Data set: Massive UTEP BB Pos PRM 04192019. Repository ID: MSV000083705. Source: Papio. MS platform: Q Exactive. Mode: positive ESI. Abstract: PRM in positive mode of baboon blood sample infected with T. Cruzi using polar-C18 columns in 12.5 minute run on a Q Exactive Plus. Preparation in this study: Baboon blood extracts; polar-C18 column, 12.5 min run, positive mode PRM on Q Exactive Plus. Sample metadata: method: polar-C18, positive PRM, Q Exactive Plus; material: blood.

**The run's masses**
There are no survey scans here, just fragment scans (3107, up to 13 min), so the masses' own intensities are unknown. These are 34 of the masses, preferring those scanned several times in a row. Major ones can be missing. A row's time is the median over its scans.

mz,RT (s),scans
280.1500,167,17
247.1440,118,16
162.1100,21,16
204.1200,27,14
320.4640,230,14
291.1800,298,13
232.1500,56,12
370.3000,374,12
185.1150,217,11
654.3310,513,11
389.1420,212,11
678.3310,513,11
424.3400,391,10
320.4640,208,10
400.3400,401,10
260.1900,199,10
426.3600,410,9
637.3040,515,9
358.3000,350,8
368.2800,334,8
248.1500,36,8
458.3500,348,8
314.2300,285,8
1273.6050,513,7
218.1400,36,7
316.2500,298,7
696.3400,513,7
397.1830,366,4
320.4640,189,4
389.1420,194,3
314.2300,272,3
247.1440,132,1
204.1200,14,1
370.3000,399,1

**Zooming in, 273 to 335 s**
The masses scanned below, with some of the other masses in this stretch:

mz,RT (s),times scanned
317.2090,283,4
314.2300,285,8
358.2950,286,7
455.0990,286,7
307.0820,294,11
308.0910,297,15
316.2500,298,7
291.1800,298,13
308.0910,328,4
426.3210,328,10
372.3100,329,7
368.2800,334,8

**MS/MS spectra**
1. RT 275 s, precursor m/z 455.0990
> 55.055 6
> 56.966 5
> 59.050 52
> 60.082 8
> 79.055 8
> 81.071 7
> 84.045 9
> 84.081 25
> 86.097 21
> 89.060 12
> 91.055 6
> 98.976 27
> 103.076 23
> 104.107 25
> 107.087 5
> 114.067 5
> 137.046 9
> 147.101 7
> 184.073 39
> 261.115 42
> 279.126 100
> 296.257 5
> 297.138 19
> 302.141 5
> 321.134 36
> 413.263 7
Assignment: Fragments with one fitting formula: 107.087 C8H11+, 104.107 C5H14NO+, 91.055 C7H7+, 89.060 C4H9O2+, 86.097 C5H12N+, 84.081 C5H10N+, 84.045 C4H6NO+, 81.071 C6H9+, 79.055 C6H7+, 60.082 C3H10N+, 59.050 C3H7O+, 55.055 C4H7+. Commonly read as 104.107 (choline), 84.081 (lysine or pipecolate immonium), though other structures fit.

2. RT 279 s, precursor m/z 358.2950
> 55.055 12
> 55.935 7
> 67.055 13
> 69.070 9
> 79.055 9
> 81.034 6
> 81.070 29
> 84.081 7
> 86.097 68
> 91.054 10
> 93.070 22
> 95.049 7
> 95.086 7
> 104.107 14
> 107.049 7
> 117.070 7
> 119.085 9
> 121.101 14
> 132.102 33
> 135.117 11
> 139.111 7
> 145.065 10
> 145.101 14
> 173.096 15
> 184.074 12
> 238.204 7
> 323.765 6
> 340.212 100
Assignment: Best ion formula, uncertain: C20H40NO4+. A better scan would help confirm this.
Fragment ions: 55.055 = C4H7+ | 67.055 = C5H7+ | 69.070 = C5H9+ | 79.055 = C6H7+ | 81.034 = C5H5O+ | 81.070 = C6H9+ | 91.054 = C7H7+ | 93.070 = C7H9+ | 95.049 = C6H7O+ | 95.086 = C7H11+ | 107.049 = C7H7O+ | 117.070 = C9H9+ | 119.085 = C9H11+ | 121.101 = C9H13+ | 135.117 = C10H15+ | 145.065 = C10H9O+ | 145.101 = C11H13+ | 173.096 = C12H13O+

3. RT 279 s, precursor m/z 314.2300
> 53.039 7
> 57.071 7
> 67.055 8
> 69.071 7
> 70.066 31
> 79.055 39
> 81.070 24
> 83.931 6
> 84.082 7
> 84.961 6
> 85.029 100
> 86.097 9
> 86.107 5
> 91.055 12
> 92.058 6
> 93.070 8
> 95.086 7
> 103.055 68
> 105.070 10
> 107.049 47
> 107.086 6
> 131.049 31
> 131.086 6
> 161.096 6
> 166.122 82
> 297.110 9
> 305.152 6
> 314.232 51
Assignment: Best ion formula, uncertain: C17H32NO4+. A better scan would help confirm this.
Fragment ions: 53.039 = C4H5+ | 57.071 = C4H9+ | 67.055 = C5H7+ | 69.071 = C5H9+ | 70.066 = C4H8N+ | 79.055 = C6H7+ | 81.070 = C6H9+ | 84.082 = C5H10N+ | 85.029 = C4H5O2+ | 86.097 = C5H12N+ | 91.055 = C7H7+ | 93.070 = C7H9+ | 95.086 = C7H11+ | 103.055 = C8H7+ | 105.070 = C8H9+ | 107.049 = C7H7O+ | 107.086 = C8H11+ | 131.049 = C9H7O+ | 131.086 = C10H11+ | 161.096 = C11H13O+ | 166.122 = C10H16NO+ | 314.232 = C17H32NO4+ (precursor)

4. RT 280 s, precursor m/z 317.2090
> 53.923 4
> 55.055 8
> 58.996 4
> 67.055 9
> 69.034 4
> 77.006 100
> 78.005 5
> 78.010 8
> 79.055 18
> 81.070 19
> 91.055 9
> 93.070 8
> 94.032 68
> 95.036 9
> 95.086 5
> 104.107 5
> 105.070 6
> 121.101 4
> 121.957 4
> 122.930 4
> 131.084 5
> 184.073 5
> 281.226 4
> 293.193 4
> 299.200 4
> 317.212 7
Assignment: Composition C20H29O3+; not identified further. A better scan would help confirm this. Much of the strong signal is not assigned to this ion.

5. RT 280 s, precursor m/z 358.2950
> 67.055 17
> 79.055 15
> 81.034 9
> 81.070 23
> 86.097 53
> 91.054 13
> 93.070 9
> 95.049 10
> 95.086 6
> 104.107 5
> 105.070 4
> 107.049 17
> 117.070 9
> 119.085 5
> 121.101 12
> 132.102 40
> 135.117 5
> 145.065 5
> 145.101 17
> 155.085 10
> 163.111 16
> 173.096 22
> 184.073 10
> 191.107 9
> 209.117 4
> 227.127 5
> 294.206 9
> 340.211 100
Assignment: Best ion formula, uncertain: C20H40NO4+. A better scan would help confirm this.
Fragment ions: 67.055 = C5H7+ | 79.055 = C6H7+ | 81.034 = C5H5O+ | 81.070 = C6H9+ | 86.097 = C5H12N+ | 91.054 = C7H7+ | 93.070 = C7H9+ | 95.049 = C6H7O+ | 95.086 = C7H11+ | 104.107 = C5H14NO+ | 105.070 = C8H9+ | 107.049 = C7H7O+ | 117.070 = C9H9+ | 119.085 = C9H11+ | 121.101 = C9H13+ | 132.102 = C6H14NO2+ | 135.117 = C10H15+ | 145.065 = C10H9O+ | 145.101 = C11H13+ | 155.085 = C12H11+ | 163.111 = C11H15O+ | 173.096 = C12H13O+ | 191.107 = C12H15O2+

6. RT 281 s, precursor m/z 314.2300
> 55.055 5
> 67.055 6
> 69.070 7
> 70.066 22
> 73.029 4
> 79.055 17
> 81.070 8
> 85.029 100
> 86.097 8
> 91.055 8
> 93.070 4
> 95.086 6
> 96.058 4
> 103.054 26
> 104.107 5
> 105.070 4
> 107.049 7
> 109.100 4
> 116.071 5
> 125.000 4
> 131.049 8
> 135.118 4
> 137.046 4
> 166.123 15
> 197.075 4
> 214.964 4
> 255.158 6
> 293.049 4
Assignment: Best ion formula, uncertain: C17H32NO4+. A better scan would help confirm this.
Fragment ions: 55.055 = C4H7+ | 67.055 = C5H7+ | 69.070 = C5H9+ | 70.066 = C4H8N+ | 79.055 = C6H7+ | 81.070 = C6H9+ | 85.029 = C4H5O2+ | 86.097 = C5H12N+ | 91.055 = C7H7+ | 93.070 = C7H9+ | 95.086 = C7H11+ | 103.054 = C8H7+ | 104.107 = C5H14NO+ | 105.070 = C8H9+ | 107.049 = C7H7O+ | 116.071 = C5H10NO2+ | 131.049 = C9H7O+ | 166.123 = C10H16NO+ | 255.158 = C14H23O4+ (loss of C3H9N)

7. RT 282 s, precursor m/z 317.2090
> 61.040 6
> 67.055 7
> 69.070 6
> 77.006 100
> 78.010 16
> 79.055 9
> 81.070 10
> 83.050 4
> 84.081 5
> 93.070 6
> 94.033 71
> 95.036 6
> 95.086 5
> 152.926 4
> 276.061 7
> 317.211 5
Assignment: Composition C20H29O3+; not identified further. A better scan would help confirm this. Much of the strong signal is not assigned to this ion.

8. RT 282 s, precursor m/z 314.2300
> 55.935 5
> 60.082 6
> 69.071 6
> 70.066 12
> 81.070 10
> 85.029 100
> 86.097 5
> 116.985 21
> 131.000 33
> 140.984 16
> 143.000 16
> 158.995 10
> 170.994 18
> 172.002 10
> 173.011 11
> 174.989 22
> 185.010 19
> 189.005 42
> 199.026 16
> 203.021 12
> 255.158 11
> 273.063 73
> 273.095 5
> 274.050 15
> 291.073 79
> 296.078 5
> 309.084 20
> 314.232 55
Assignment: Best ion formula, uncertain: C17H32NO4+. Much of the strong signal is not assigned to this ion.

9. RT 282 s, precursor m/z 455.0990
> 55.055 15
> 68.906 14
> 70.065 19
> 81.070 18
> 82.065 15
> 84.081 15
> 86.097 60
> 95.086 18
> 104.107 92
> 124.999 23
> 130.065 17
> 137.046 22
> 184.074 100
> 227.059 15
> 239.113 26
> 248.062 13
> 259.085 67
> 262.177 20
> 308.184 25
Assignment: Fragments with one fitting formula: 130.065 C9H8N+, 104.107 C5H14NO+, 95.086 C7H11+, 86.097 C5H12N+, 84.081 C5H10N+, 82.065 C5H8N+, 81.070 C6H9+, 70.065 C4H8N+, 55.055 C4H7+. Commonly read as 130.065 (indole methylene), 104.107 (choline), 70.065 (proline immonium), though other structures fit.

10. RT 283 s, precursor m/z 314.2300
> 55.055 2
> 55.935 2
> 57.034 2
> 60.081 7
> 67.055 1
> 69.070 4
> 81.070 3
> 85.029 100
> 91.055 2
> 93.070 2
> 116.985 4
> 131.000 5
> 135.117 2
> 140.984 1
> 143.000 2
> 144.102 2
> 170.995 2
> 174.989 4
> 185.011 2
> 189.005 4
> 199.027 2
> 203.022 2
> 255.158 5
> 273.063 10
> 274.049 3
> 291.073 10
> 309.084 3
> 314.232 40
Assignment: Best ion formula, uncertain: C17H32NO4+.
Fragment ions: 60.081 = C3H10N+ | 85.029 = C4H5O2+ | 255.158 = C14H23O4+ (loss of C3H9N) | 314.232 = C17H32NO4+ (precursor)

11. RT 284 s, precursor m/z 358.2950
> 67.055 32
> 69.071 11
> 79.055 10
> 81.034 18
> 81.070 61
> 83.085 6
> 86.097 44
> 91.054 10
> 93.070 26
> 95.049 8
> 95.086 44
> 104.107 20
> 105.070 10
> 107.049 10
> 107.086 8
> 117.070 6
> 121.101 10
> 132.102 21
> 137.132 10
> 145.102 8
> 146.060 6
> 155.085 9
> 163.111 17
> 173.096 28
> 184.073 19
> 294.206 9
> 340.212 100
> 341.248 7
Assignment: Best ion formula, uncertain: C20H40NO4+. A better scan would help confirm this.
Fragment ions: 67.055 = C5H7+ | 69.071 = C5H9+ | 79.055 = C6H7+ | 81.034 = C5H5O+ | 81.070 = C6H9+ | 83.085 = C6H11+ | 91.054 = C7H7+ | 93.070 = C7H9+ | 95.049 = C6H7O+ | 95.086 = C7H11+ | 105.070 = C8H9+ | 107.049 = C7H7O+ | 107.086 = C8H11+ | 117.070 = C9H9+ | 121.101 = C9H13+ | 137.132 = C10H17+ | 145.102 = C11H13+ | 155.085 = C12H11+ | 163.111 = C11H15O+ | 173.096 = C12H13O+

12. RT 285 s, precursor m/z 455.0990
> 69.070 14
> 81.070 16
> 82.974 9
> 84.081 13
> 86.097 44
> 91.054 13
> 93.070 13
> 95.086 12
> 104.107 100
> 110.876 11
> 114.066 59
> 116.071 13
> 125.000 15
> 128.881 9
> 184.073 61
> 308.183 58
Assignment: Fragments with one fitting formula: 116.071 C5H10NO2+, 104.107 C5H14NO+, 95.086 C7H11+, 93.070 C7H9+, 86.097 C5H12N+, 84.081 C5H10N+, 81.070 C6H9+, 69.070 C5H9+. Commonly read as 104.107 (choline), though other structures fit.

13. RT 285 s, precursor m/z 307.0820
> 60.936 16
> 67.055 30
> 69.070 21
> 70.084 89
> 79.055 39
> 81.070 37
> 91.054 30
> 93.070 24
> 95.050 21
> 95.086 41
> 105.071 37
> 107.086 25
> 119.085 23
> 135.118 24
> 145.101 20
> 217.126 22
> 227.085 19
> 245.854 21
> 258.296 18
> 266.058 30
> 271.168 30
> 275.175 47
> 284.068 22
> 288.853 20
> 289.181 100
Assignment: Best ion formula, uncertain: C16H11N4O3+. The call may need more than this one scan.

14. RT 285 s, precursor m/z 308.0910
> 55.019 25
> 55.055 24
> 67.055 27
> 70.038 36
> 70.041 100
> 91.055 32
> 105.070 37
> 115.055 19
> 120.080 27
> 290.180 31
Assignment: Fragments with one fitting formula: 115.055 C9H7+, 105.070 C8H9+, 91.055 C7H7+, 67.055 C5H7+, 55.055 C4H7+, 55.019 C3H3O+. Commonly read as 91.055 (benzyl or tropylium), though other structures fit.

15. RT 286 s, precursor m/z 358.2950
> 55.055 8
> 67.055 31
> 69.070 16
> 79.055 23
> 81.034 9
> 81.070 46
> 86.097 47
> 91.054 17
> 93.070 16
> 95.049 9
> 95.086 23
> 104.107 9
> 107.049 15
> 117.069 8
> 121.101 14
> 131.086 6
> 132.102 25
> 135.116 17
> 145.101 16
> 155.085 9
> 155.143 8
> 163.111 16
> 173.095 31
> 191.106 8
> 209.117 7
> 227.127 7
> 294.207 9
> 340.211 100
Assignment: Composition C20H40NO4+; not identified further. A better scan would help confirm this.
Fragment ions: 55.055 = C4H7+ | 67.055 = C5H7+ | 69.070 = C5H9+ | 79.055 = C6H7+ | 81.034 = C5H5O+ | 81.070 = C6H9+ | 86.097 = C5H12N+ | 91.054 = C7H7+ | 93.070 = C7H9+ | 95.049 = C6H7O+ | 95.086 = C7H11+ | 104.107 = C5H14NO+ | 107.049 = C7H7O+ | 117.069 = C9H9+ | 121.101 = C9H13+ | 131.086 = C10H11+ | 132.102 = C6H14NO2+ | 135.116 = C10H15+ | 145.101 = C11H13+ | 155.085 = C12H11+ | 155.143 = C10H19O+ | 163.111 = C11H15O+ | 173.095 = C12H13O+ | 191.106 = C12H15O2+

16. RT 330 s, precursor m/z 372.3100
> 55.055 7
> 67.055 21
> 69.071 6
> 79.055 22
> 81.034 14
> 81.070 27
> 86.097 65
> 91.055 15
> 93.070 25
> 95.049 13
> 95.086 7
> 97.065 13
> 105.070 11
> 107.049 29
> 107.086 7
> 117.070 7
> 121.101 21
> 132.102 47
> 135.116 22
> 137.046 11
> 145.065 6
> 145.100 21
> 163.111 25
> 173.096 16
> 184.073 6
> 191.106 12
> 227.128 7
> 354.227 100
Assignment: Best ion formula, uncertain: C21H42NO4+. A better scan would help confirm this.
Fragment ions: 55.055 = C4H7+ | 67.055 = C5H7+ | 69.071 = C5H9+ | 79.055 = C6H7+ | 81.034 = C5H5O+ | 81.070 = C6H9+ | 86.097 = C5H12N+ | 91.055 = C7H7+ | 93.070 = C7H9+ | 95.049 = C6H7O+ | 95.086 = C7H11+ | 97.065 = C6H9O+ | 105.070 = C8H9+ | 107.049 = C7H7O+ | 107.086 = C8H11+ | 117.070 = C9H9+ | 121.101 = C9H13+ | 132.102 = C6H14NO2+ | 135.116 = C10H15+ | 145.065 = C10H9O+ | 145.100 = C11H13+ | 163.111 = C11H15O+ | 173.096 = C12H13O+ | 191.106 = C12H15O2+

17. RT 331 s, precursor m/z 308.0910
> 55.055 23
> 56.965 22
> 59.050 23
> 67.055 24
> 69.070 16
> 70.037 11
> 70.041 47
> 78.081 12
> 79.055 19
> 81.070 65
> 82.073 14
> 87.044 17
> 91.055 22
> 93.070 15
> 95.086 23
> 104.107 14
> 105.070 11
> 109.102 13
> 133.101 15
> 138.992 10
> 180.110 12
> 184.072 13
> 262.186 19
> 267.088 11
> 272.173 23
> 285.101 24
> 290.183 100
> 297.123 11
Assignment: Fragments with one fitting formula: 109.102 C8H13+, 104.107 C5H14NO+, 95.086 C7H11+, 93.070 C7H9+, 91.055 C7H7+, 87.044 C4H7O2+, 81.070 C6H9+, 79.055 C6H7+, 69.070 C5H9+, 67.055 C5H7+, 59.050 C3H7O+, 55.055 C4H7+. Commonly read as 91.055 (benzyl or tropylium), though other structures fit.

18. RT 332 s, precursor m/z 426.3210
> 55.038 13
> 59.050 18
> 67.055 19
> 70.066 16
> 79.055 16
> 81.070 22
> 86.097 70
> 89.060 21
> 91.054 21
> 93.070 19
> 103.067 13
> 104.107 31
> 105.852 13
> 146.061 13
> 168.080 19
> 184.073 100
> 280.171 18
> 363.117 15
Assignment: Fragments with one fitting formula: 104.107 C5H14NO+, 93.070 C7H9+, 89.060 C4H9O2+, 86.097 C5H12N+, 81.070 C6H9+, 79.055 C6H7+, 70.066 C4H8N+, 67.055 C5H7+, 59.050 C3H7O+. Commonly read as 104.107 (choline), 89.060 (polyethylene glycol unit), 70.066 (proline immonium), though other structures fit.

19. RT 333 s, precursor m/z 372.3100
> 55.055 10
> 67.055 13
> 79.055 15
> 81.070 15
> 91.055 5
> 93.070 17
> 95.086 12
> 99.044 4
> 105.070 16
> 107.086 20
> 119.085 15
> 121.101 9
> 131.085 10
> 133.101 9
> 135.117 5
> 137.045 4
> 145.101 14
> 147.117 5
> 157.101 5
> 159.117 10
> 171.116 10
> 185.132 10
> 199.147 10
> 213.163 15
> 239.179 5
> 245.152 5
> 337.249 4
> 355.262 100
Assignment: Best ion formula, uncertain: C21H42NO4+. A better scan would help confirm this.
Fragment ions: 55.055 = C4H7+ | 67.055 = C5H7+ | 79.055 = C6H7+ | 81.070 = C6H9+ | 91.055 = C7H7+ | 93.070 = C7H9+ | 95.086 = C7H11+ | 99.044 = C5H7O2+ | 105.070 = C8H9+ | 107.086 = C8H11+ | 119.085 = C9H11+ | 121.101 = C9H13+ | 131.085 = C10H11+ | 133.101 = C10H13+ | 135.117 = C10H15+ | 145.101 = C11H13+ | 147.117 = C11H15+ | 157.101 = C12H13+ | 159.117 = C12H15+ | 171.116 = C13H15+ | 185.132 = C14H17+ | 199.147 = C15H19+

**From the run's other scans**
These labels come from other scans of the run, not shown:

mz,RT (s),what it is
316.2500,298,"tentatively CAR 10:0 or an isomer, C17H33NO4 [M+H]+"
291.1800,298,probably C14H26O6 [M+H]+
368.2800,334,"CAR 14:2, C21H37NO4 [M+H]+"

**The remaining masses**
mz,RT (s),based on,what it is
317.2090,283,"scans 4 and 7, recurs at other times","probably C20H29O3+ (the spectrum may be mixed) (perhaps background, or a peak's tail)"
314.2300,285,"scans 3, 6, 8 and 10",tentatively C17H32NO4+
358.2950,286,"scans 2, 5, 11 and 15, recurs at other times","tentatively C20H40NO4+ (perhaps background, or a peak's tail)"
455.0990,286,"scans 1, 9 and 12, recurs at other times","no label (perhaps background, or a peak's tail)"
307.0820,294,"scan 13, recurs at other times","tentatively C16H11N4O3+ (perhaps background, or a peak's tail)"
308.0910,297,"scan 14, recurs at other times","no label (perhaps background, or a peak's tail)"
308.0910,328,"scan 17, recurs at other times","no label (perhaps background, or a peak's tail)"
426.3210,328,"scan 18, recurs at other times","no label (perhaps background, or a peak's tail)"
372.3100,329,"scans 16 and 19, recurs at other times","tentatively C21H42NO4+ (perhaps background, or a peak's tail)"